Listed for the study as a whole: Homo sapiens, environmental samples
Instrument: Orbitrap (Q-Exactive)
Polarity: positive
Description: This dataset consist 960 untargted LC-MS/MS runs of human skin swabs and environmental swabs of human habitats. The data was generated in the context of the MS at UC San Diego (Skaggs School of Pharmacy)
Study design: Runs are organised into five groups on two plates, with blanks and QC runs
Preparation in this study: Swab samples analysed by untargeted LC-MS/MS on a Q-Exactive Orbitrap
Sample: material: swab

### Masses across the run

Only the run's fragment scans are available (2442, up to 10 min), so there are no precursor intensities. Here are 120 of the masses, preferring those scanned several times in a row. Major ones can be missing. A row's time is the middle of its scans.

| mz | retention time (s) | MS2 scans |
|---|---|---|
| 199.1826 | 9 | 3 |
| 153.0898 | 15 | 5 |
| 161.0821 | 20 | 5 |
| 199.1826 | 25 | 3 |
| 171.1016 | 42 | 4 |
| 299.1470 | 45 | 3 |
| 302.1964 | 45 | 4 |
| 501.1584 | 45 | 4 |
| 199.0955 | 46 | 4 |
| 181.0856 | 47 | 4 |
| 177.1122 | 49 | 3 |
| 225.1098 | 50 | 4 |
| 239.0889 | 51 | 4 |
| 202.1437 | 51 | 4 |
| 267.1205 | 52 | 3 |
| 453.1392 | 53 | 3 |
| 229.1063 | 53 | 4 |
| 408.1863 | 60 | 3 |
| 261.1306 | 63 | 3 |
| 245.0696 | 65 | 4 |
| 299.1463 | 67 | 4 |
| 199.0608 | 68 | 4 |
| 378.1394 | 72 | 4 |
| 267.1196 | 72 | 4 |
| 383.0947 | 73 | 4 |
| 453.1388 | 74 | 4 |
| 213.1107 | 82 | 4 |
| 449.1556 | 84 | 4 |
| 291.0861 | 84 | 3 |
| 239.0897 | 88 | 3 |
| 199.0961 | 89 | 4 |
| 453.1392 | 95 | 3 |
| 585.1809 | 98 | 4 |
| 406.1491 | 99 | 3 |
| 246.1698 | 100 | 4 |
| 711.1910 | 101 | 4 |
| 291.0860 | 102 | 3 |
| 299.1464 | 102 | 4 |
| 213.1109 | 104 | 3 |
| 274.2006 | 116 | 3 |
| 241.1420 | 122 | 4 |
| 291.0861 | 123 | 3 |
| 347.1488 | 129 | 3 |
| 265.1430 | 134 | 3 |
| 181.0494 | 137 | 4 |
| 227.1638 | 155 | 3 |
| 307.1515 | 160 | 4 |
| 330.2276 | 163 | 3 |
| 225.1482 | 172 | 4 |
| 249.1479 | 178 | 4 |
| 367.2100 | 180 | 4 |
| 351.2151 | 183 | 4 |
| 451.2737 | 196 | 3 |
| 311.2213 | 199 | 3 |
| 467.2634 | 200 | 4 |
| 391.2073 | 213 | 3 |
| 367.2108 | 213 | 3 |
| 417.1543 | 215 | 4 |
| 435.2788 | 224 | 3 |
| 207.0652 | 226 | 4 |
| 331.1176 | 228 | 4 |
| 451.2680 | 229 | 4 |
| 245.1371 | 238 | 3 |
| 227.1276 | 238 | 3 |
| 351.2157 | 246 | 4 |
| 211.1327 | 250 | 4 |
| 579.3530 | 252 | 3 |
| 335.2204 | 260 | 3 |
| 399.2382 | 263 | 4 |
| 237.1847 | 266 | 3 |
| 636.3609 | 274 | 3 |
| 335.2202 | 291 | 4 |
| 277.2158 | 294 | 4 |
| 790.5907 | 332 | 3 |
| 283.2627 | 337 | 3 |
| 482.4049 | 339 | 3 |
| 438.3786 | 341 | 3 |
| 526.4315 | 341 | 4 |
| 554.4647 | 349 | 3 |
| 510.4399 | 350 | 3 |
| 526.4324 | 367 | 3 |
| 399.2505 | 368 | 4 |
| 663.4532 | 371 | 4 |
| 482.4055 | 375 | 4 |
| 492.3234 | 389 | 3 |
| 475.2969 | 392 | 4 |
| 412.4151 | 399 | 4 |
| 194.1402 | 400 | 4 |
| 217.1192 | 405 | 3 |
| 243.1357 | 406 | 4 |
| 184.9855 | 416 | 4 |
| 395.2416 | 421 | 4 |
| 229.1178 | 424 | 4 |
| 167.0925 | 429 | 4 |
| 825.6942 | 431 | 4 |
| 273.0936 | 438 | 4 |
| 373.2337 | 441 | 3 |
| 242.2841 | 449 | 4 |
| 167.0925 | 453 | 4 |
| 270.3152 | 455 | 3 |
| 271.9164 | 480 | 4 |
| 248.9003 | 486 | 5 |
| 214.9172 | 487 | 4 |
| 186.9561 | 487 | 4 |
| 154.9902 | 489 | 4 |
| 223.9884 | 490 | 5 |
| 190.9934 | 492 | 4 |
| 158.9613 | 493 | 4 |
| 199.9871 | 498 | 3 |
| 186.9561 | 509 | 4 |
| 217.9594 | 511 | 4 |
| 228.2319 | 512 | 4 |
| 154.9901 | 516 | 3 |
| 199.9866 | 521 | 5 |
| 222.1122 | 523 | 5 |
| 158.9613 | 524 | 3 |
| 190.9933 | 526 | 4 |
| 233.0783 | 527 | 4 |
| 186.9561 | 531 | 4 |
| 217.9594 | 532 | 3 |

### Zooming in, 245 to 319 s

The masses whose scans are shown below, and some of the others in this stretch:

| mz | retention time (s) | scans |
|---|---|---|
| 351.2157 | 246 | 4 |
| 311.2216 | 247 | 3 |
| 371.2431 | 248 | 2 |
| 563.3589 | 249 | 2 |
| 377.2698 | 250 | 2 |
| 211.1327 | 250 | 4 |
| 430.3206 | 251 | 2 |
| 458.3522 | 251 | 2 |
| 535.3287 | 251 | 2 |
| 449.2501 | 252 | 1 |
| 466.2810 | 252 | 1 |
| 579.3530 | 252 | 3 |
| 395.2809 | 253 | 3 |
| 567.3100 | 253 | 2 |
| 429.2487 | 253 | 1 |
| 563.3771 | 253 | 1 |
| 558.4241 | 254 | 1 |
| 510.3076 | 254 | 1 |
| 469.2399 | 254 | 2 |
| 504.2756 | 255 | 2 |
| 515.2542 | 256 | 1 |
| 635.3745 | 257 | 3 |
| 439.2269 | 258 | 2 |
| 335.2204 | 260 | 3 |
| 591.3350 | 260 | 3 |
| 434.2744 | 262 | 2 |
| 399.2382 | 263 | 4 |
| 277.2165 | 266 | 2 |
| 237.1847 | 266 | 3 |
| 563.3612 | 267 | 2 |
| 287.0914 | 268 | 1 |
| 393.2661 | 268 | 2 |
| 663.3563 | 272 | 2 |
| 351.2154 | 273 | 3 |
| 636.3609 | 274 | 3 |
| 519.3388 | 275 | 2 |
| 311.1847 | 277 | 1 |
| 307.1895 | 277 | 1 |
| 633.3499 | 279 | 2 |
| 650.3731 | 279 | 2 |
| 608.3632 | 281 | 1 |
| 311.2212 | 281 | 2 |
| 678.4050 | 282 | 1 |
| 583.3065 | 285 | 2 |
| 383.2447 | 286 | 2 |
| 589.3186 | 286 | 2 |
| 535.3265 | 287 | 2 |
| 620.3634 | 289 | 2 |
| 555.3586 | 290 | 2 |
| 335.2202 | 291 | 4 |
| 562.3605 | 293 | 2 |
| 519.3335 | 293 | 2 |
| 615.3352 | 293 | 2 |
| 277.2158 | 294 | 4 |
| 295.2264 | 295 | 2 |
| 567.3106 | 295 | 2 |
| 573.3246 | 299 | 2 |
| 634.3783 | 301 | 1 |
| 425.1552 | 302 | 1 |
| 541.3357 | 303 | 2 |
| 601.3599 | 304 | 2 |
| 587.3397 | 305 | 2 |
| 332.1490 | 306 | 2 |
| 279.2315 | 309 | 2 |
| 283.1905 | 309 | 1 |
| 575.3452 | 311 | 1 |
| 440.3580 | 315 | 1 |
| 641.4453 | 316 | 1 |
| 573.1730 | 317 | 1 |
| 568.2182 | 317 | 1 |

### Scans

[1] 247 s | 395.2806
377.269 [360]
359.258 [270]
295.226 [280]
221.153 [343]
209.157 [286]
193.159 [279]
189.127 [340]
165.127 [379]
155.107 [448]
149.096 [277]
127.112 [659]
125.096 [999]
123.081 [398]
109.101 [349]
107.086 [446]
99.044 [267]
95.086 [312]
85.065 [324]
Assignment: The ion is C23H39O5+.
Peak assignments: 85.065 C5H9O+; 95.086 C7H11+; 99.044 C5H7O2+; 107.086 C8H11+; 109.101 C8H13+; 127.112 C8H15O+; 155.107 C9H15O2+; 165.127 C11H17O+; 189.127 C13H17O+; 193.159 C13H21O+; 221.153 C14H21O2+ (C9H18O3 lost); 295.226 C18H31O3+ (C5H8O2 lost); 359.258 C23H35O3+ (2 H2O lost); 377.269 C23H37O4+ (H2O lost)

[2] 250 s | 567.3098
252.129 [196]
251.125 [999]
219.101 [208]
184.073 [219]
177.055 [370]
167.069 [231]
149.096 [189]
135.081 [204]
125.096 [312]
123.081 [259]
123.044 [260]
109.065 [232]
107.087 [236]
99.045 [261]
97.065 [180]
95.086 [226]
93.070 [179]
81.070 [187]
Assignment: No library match. Formula: undetermined. Fragments with one fitting formula: 123.044 C7H7O2+, 109.065 C7H9O+, 99.045 C5H7O2+, 97.065 C6H9O+, 95.086 C7H11+, 93.070 C7H9+, 81.070 C6H9+.

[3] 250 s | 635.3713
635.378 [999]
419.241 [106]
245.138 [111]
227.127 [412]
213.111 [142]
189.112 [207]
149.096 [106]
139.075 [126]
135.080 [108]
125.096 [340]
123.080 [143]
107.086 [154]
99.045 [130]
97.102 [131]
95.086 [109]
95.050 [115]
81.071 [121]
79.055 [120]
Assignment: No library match. Formula: undetermined. Fragments with one fitting formula: 107.086 C8H11+, 99.045 C5H7O2+, 97.102 C7H13+, 95.086 C7H11+, 95.050 C6H7O+, 79.055 C6H7+.

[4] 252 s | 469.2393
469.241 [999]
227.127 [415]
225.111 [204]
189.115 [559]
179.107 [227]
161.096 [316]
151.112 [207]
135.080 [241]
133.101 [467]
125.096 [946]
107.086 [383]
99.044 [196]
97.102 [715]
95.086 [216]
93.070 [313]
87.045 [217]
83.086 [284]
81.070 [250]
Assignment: Ion C22H38NaO9+, likely [M+Na]+ of C22H38O9; structure open. This scan alone may not settle the call.
Peak assignments: 81.070 C6H9+; 83.086 C6H11+; 87.045 C4H7O2+; 93.070 C7H9+; 95.086 C7H11+; 97.102 C7H13+; 99.044 C5H7O2+; 107.086 C8H11+; 151.112 C10H15O+; 161.096 C11H13O+; 179.107 C11H15O2+; 225.111 C12H17O4+; 227.127 C12H19O4+; 469.241 C22H38NaO9+ (precursor)

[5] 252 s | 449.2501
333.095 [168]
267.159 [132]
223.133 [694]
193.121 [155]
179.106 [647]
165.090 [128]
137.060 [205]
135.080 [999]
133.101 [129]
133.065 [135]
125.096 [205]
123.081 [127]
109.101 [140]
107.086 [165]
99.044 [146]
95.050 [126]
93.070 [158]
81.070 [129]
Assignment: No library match. Candidate ion formulas, none certain: C23H38NaO7+ 0.21. Fragments with one fitting formula: 109.101 C8H13+, 107.086 C8H11+, 99.044 C5H7O2+, 95.050 C6H7O+, 93.070 C7H9+, 81.070 C6H9+.

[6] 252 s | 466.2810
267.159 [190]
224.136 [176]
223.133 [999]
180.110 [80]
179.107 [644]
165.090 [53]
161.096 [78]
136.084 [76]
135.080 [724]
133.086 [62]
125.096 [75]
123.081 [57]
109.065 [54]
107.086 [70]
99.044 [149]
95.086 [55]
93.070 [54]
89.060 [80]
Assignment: Ion C25H40NO7+, likely [M+NH4]+ of C25H36O7; structure open. Likely class: Benzene and substituted derivatives.
Chance of each structure for C25H36O7 [M+NH4]+: CC(C)(c1ccc(OCCOCCO)cc1)c1ccc(OCCOCCOCCO)cc1 (in silico): 21%; none of these: 79%
Peak assignments: 93.070 C7H9+; 95.086 C7H11+; 99.044 C5H7O2+; 107.086 C8H11+; 109.065 C7H9O+; 161.096 C11H13O+; 165.090 C10H13O2+; 179.107 C11H15O2+; 223.133 C13H19O3+; 267.159 C15H23O4+ (C10H17NO3 lost)

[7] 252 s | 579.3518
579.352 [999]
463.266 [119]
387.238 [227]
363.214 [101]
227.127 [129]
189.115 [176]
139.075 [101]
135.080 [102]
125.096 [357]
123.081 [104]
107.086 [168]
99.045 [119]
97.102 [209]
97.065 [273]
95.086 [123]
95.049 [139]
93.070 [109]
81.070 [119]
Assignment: Ion formula probably C32H51O9+. This scan alone may not settle the call.
Peak assignments: 81.070 C6H9+; 93.070 C7H9+; 95.049 C6H7O+; 95.086 C7H11+; 97.065 C6H9O+; 97.102 C7H13+; 99.045 C5H7O2+; 107.086 C8H11+; 139.075 C8H11O2+; 227.127 C12H19O4+; 387.238 C20H35O7+ (C12H16O2 lost); 579.352 C32H51O9+ (precursor)

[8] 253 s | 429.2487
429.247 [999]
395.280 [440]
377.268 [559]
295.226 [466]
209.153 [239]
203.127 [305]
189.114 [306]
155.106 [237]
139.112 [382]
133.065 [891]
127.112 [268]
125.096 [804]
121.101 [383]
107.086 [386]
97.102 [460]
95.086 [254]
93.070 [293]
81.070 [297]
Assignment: The ion is C22H37O8+. This scan alone may not settle the call.
Peak assignments: 81.070 C6H9+; 93.070 C7H9+; 95.086 C7H11+; 97.102 C7H13+; 107.086 C8H11+; 127.112 C8H15O+; 133.065 C9H9O+; 139.112 C9H15O+; 155.106 C9H15O2+; 203.127 C10H19O4+; 209.153 C13H21O2+; 295.226 C18H31O3+ (C4H6O5 lost); 429.247 C22H37O8+ (precursor)

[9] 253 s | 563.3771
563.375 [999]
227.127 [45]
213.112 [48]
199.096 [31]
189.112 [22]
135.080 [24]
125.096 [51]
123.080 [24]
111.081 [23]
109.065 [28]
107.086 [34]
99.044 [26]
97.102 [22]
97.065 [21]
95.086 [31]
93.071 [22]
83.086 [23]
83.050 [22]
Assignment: Tentatively PPG (9), CC(O)COC(C)COC(C)COC(C)COC(C)COC(C)COC(C)COC(C)COC(C)CO (C27H56O10, [M+Na]+). Another ion of the same compound would help confirm this.
Peak assignments: 83.050 C5H7O+; 83.086 C6H11+; 95.086 C7H11+; 97.065 C6H9O+; 97.102 C7H13+; 99.044 C5H7O2+; 107.086 C8H11+; 109.065 C7H9O+; 111.081 C7H11O+; 189.112 C9H17O4+; 199.096 C10H15O4+; 213.112 C11H17O4+; 227.127 C12H19O4+; 563.375 C27H56NaO10+ (precursor)

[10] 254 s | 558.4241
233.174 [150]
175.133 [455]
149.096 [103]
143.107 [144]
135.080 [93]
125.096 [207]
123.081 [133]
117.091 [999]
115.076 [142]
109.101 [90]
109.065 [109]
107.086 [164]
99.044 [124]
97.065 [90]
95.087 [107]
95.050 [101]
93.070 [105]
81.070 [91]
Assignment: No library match. Formula: undetermined. Fragments with one fitting formula: 143.107 C8H15O2+, 117.091 C6H13O2+, 115.076 C6H11O2+, 109.101 C8H13+, 109.065 C7H9O+, 107.086 C8H11+, 99.044 C5H7O2+, 97.065 C6H9O+, 95.050 C6H7O+, 93.070 C7H9+, 81.070 C6H9+.

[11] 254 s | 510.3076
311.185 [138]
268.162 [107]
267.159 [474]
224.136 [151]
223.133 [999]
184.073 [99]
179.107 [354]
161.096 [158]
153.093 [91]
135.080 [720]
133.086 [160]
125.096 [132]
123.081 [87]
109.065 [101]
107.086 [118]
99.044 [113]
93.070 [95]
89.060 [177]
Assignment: [M+NH4]+ of C27H40O8; a weak lead is CC(C)(c1ccc(OCCOCCOCCO)cc1)c1ccc(OCCOCCOCCO)cc1 or something close to it.
Chance of each structure for C27H40O8 [M+NH4]+: CC(C)(c1ccc(OCCOCCOCCO)cc1)c1ccc(OCCOCCOCCO)cc1: 35%; none of these: 65%
Peak assignments: 93.070 C7H9+; 99.044 C5H7O2+; 107.086 C8H11+; 109.065 C7H9O+; 161.096 C11H13O+; 179.107 C11H15O2+; 223.133 C13H19O3+; 267.159 C15H23O4+; 311.185 C17H27O5+ (C10H17NO3 lost)

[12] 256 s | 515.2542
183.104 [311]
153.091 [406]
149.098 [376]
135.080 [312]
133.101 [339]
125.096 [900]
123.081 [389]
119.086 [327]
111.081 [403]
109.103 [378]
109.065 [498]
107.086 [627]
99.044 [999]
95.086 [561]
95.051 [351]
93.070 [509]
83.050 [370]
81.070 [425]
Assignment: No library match. Candidate ion formulas, none certain: C31H35N2O5+ 0.09. Fragments with one fitting formula: 119.086 C9H11+, 111.081 C7H11O+, 109.065 C7H9O+, 107.086 C8H11+, 99.044 C5H7O2+, 95.086 C7H11+, 93.070 C7H9+, 83.050 C5H7O+, 81.070 C6H9+.

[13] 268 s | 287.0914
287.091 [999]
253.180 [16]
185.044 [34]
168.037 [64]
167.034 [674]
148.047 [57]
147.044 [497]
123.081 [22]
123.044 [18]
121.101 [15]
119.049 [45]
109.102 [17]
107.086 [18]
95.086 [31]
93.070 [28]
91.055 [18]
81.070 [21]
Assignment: Tentative: Sakuranetin (C16H14O5, [M+H]+), COc1cc(O)c2c(c1)OC(c1ccc(O)cc1)CC2=O, or a close isomer. Class: Phenylpropanoids and polyketides > Flavonoids.
Peak assignments: 91.055 C7H7+ (C9H8O5 lost); 119.049 C8H7O+ (C8H8O4 lost); 123.044 C7H7O2+ (C9H8O3 lost); 147.044 C9H7O2+ (C7H8O3 lost); 167.034 C8H7O4+ (C8H8O lost); 287.091 C16H15O5+ (precursor)

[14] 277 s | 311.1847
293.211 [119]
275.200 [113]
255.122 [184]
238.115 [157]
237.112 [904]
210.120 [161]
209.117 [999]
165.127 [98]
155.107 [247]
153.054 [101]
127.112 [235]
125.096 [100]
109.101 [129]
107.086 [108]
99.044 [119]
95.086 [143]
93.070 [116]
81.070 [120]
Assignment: Ion formula probably C17H27O5+.
Peak assignments: 81.070 C6H9+; 93.070 C7H9+; 95.086 C7H11+; 99.044 C5H7O2+; 107.086 C8H11+; 109.101 C8H13+; 127.112 C8H15O+ (C9H12O4 lost); 153.054 C8H9O3+ (C9H18O2 lost); 155.107 C9H15O2+ (C8H12O3 lost); 165.127 C11H17O+ (C6H10O4 lost); 209.117 C12H17O3+ (C5H10O2 lost); 237.112 C13H17O4+ (C4H10O lost); 255.122 C13H19O5+ (C4H8 lost)

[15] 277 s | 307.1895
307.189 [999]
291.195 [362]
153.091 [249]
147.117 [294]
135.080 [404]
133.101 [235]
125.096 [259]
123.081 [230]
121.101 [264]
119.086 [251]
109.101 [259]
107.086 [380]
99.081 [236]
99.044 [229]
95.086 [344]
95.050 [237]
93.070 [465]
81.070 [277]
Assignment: The ion is C18H27O4+.
Peak assignments: 81.070 C6H9+; 93.070 C7H9+; 95.050 C6H7O+; 95.086 C7H11+; 99.044 C5H7O2+; 99.081 C6H11O+; 107.086 C8H11+; 109.101 C8H13+ (C10H14O4 lost); 119.086 C9H11+ (C9H16O4 lost); 147.117 C11H15+ (C7H12O4 lost); 307.189 C18H27O4+ (precursor)

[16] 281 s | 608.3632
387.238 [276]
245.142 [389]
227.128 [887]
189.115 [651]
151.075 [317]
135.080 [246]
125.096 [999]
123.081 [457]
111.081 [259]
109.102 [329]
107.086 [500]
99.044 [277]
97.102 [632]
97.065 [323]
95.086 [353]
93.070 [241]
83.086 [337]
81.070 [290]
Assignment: The ion is C29H54NO12+.
Peak assignments: 81.070 C6H9+; 83.086 C6H11+; 93.070 C7H9+; 95.086 C7H11+; 97.065 C6H9O+; 97.102 C7H13+; 99.044 C5H7O2+; 107.086 C8H11+; 109.102 C8H13+; 111.081 C7H11O+; 151.075 C9H11O2+; 189.115 C12H15NO+•; 227.128 C12H19O4+; 245.142 C15H19NO2+•; 387.238 C20H35O7+

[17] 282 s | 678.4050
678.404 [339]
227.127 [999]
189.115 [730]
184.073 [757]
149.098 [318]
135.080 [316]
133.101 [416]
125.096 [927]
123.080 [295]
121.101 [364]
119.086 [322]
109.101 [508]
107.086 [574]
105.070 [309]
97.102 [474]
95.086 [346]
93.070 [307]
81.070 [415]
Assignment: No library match. Formula: undetermined. Fragments with one fitting formula: 119.086 C9H11+, 109.101 C8H13+, 107.086 C8H11+, 105.070 C8H9+, 97.102 C7H13+, 95.086 C7H11+, 93.070 C7H9+, 81.070 C6H9+.

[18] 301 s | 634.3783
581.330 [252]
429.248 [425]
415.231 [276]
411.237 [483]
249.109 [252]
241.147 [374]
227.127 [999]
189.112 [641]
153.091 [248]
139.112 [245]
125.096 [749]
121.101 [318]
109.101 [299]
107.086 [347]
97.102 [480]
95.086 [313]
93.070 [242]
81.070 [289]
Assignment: The ion is C31H56NO12+.
Peak assignments: 81.070 C6H9+; 93.070 C7H9+; 95.086 C7H11+; 97.102 C7H13+; 107.086 C8H11+; 109.101 C8H13+; 139.112 C9H15O+; 189.112 C9H17O4+; 227.127 C12H19O4+; 241.147 C16H19NO+•; 411.237 C22H35O7+; 415.231 C21H35O8+; 429.248 C22H37O8+; 581.330 C31H49O10+ (2 H2O + NH3 lost)

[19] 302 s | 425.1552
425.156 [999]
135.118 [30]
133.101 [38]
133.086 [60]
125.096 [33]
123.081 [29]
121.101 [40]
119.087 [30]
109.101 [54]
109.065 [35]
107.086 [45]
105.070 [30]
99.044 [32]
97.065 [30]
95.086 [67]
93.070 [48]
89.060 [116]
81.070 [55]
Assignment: Ion C19H30KO8+; neutral C19H30O8, RDBE 5; structure open.
Peak assignments: 81.070 C6H9+; 89.060 C4H9O2+; 93.070 C7H9+; 95.086 C7H11+; 97.065 C6H9O+; 99.044 C5H7O2+; 105.070 C8H9+; 107.086 C8H11+; 109.065 C7H9O+; 109.101 C8H13+; 425.156 C19H30KO8+ (precursor)

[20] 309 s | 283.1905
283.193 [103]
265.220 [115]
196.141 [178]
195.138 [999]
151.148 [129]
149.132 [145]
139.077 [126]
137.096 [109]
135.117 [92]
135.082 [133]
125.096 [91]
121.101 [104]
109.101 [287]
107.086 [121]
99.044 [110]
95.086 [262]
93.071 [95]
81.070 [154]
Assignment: Ion C16H27O4+, likely [M+H]+ of C16H26O4; structure open.
Peak assignments: 81.070 C6H9+; 95.086 C7H11+ (C9H16O4 lost); 99.044 C5H7O2+ (C11H20O2 lost); 107.086 C8H11+ (C8H16O4 lost); 109.101 C8H13+ (C8H14O4 lost); 135.117 C10H15+ (C6H12O4 lost); 137.096 C9H13O+ (C7H14O3 lost); 149.132 C11H17+ (C5H10O4 lost); 151.148 C11H19+ (C5H8O4 lost); 195.138 C12H19O2+ (C4H8O2 lost); 283.193 C16H27O4+ (precursor)

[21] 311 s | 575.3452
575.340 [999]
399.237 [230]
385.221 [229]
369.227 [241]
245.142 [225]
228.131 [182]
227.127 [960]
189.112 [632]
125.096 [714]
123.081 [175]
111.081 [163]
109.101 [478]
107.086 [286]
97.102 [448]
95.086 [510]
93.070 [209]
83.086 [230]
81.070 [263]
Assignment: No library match. Formula: undetermined. Fragments with one fitting formula: 111.081 C7H11O+, 109.101 C8H13+, 107.086 C8H11+, 97.102 C7H13+, 95.086 C7H11+, 93.070 C7H9+, 83.086 C6H11+, 81.070 C6H9+.

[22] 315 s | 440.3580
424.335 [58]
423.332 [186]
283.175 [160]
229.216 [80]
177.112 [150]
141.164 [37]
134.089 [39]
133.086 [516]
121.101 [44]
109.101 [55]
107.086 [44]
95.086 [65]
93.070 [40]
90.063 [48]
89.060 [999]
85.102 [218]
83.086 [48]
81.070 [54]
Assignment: [M+NH4]+ of C22H46O7; a weak lead is CCCCCCCCCCOCCOCCOCCOCCOCCOCCO or something close to it. Likely class: Organooxygen compounds.
Chance of each structure for C22H46O7 [M+NH4]+: CCCCCCCCCCOCCOCCOCCOCCOCCOCCO: 39%; CC(C)CCCCCCCOCCOCCOCCOCCOCCOCCO: 6%; none of these: 55%
Peak assignments: 81.070 C6H9+; 83.086 C6H11+; 85.102 C6H13+; 89.060 C4H9O2+; 95.086 C7H11+; 107.086 C8H11+; 109.101 C8H13+; 177.112 C8H17O4+; 229.216 C14H29O2+; 283.175 C12H27O7+ (C10H23N lost); 423.332 C22H47O7+ (NH3 lost)

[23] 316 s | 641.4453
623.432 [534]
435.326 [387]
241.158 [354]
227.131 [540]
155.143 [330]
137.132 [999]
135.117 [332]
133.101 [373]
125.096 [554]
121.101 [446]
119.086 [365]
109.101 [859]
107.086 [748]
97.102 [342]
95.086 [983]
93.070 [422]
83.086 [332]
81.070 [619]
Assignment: [M+H]+ of C32H64O12; a weak lead is CCCCCCCCCCCC(=O)OCCOCCOCCOCCOCCOCCOCCOCCOCCOCCO or something close to it. This scan alone may not settle the call.
Peak assignments: 81.070 C6H9+; 83.086 C6H11+; 93.070 C7H9+; 95.086 C7H11+; 97.102 C7H13+; 107.086 C8H11+; 109.101 C8H13+; 119.086 C9H11+; 135.117 C10H15+; 137.132 C10H17+; 155.143 C10H19O+; 241.158 C17H21O+

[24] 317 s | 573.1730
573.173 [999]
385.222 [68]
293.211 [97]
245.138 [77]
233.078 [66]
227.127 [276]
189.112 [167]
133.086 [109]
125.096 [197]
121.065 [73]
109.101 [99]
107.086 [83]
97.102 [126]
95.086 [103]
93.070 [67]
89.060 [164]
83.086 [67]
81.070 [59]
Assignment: Ion C30H30NaO10+, likely [M+Na]+ of C30H30O10; structure open. Another ion of the same compound would help confirm this.
Peak assignments: 81.070 C6H9+; 83.086 C6H11+; 89.060 C4H9O2+; 93.070 C7H9+; 95.086 C7H11+; 97.102 C7H13+; 107.086 C8H11+; 109.101 C8H13+; 121.065 C8H9O+; 189.112 C9H17O4+; 227.127 C12H19O4+; 233.078 C11H14NaO4+; 245.138 C12H21O5+; 573.173 C30H30NaO10+ (precursor)

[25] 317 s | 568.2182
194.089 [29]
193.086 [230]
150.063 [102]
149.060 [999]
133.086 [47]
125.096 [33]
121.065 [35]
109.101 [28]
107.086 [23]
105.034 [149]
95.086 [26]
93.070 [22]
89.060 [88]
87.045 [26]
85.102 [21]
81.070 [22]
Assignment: Appears at about the same time as scan 24, and the two masses fit one molecule, C30H30O10, as [M+Na]+ there and [M+NH4]+ here. That would make the ion C30H34NO10+.
Chance of each structure for C30H30O10 [M+NH4]+: O=C(OCCOCCOC(=O)c1ccccc1C(=O)OCCOCCOC(=O)c1ccccc1)c1ccccc1 (in silico): 18%; none of these: 82%
Peak assignments: 89.060 C4H9O2+; 105.034 C7H5O+; 149.060 C9H9O2+; 193.086 C11H13O3+

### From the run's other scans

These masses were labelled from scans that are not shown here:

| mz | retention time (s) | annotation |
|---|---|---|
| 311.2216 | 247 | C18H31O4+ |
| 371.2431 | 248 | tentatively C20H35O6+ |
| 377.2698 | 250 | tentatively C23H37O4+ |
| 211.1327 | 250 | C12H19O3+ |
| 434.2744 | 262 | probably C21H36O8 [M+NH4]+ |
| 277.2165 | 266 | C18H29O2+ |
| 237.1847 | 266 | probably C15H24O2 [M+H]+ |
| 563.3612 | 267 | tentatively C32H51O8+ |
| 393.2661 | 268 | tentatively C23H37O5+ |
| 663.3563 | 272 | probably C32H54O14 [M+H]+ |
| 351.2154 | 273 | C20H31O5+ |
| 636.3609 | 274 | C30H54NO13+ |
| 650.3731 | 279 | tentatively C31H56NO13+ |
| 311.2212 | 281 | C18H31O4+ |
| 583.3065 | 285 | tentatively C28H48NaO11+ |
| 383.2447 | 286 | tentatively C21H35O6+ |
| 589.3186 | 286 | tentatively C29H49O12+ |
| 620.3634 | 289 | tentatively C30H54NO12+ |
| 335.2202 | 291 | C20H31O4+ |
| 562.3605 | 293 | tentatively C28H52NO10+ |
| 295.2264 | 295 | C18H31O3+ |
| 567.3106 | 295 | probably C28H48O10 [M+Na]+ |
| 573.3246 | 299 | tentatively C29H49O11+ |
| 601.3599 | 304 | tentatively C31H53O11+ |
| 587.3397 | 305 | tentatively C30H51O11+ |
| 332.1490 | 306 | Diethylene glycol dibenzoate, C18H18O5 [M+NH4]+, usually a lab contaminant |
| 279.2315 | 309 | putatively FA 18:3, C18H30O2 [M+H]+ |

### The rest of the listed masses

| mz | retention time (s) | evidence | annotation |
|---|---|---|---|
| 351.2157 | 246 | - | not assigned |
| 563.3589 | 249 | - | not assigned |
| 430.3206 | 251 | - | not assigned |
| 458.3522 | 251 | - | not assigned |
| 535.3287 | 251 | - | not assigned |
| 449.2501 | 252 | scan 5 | not assigned |
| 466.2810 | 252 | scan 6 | probably C25H36O7 [M+NH4]+ |
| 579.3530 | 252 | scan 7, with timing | tentatively C32H51O9+, though it may just be [M+K]+ of the molecule that gives 563.3771 (tentatively PPG (9)), usually a lab contaminant |
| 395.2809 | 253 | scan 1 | C23H39O5+ |
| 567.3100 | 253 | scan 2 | not assigned |
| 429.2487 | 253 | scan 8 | probably C22H37O8+ |
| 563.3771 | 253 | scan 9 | tentatively PPG (9), C27H56O10 [M+Na]+, usually a lab contaminant |
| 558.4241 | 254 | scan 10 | not assigned |
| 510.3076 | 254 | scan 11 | tentatively CC(C)(c1ccc(OCCOCCOCCO)cc1)c1ccc(OCCOCCOCCO)cc1 or an isomer, C27H40O8 [M+NH4]+, usually a lab contaminant |
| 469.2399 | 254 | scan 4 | probably C22H38O9 [M+Na]+ |
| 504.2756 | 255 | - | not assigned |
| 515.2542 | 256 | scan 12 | not assigned |
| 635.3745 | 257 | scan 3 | not assigned |
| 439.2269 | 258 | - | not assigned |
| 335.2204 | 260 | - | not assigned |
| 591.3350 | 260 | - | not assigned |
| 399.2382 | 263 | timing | probably [M+H-H2O]+ of the molecule that gives 434.2744 (C21H36O8) |
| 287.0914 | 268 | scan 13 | tentatively Sakuranetin or an isomer, C16H14O5 [M+H]+ |
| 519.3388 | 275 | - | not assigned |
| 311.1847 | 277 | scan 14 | tentatively C17H27O5+ |
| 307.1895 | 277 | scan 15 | C18H27O4+ |
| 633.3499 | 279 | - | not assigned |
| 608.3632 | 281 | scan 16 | C29H54NO12+ |
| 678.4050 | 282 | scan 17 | not assigned |
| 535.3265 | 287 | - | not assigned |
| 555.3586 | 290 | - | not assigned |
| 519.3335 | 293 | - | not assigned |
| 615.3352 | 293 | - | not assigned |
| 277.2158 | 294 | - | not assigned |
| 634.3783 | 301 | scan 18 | C31H56NO12+ |
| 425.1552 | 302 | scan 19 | C19H30KO8+ |
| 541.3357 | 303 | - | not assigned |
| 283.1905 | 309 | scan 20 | probably C16H26O4 [M+H]+ |
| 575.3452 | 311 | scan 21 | not assigned |
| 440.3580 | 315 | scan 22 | tentatively CCCCCCCCCCOCCOCCOCCOCCOCCOCCO or an isomer, C22H46O7 [M+NH4]+, usually a lab contaminant |
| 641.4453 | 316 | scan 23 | tentatively CCCCCCCCCCCC(=O)OCCOCCOCCOCCOCCOCCOCCOCCOCCOCCO or an isomer, C32H64O12 [M+H]+, usually a lab contaminant |
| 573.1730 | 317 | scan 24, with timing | probably [M+Na]+ of the molecule that gives 568.2182 (C30H30O10) |
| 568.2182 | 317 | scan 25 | probably C30H30O10 [M+NH4]+ |

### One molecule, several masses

- At 262 s, 2 masses probably come from one molecule, C21H36O8: 434.2744 [M+NH4]+ and 399.2382 [M+H-H2O]+.
- At 317 s, 2 masses probably come from one molecule, C30H30O10: 568.2182 [M+NH4]+ and 573.1730 [M+Na]+.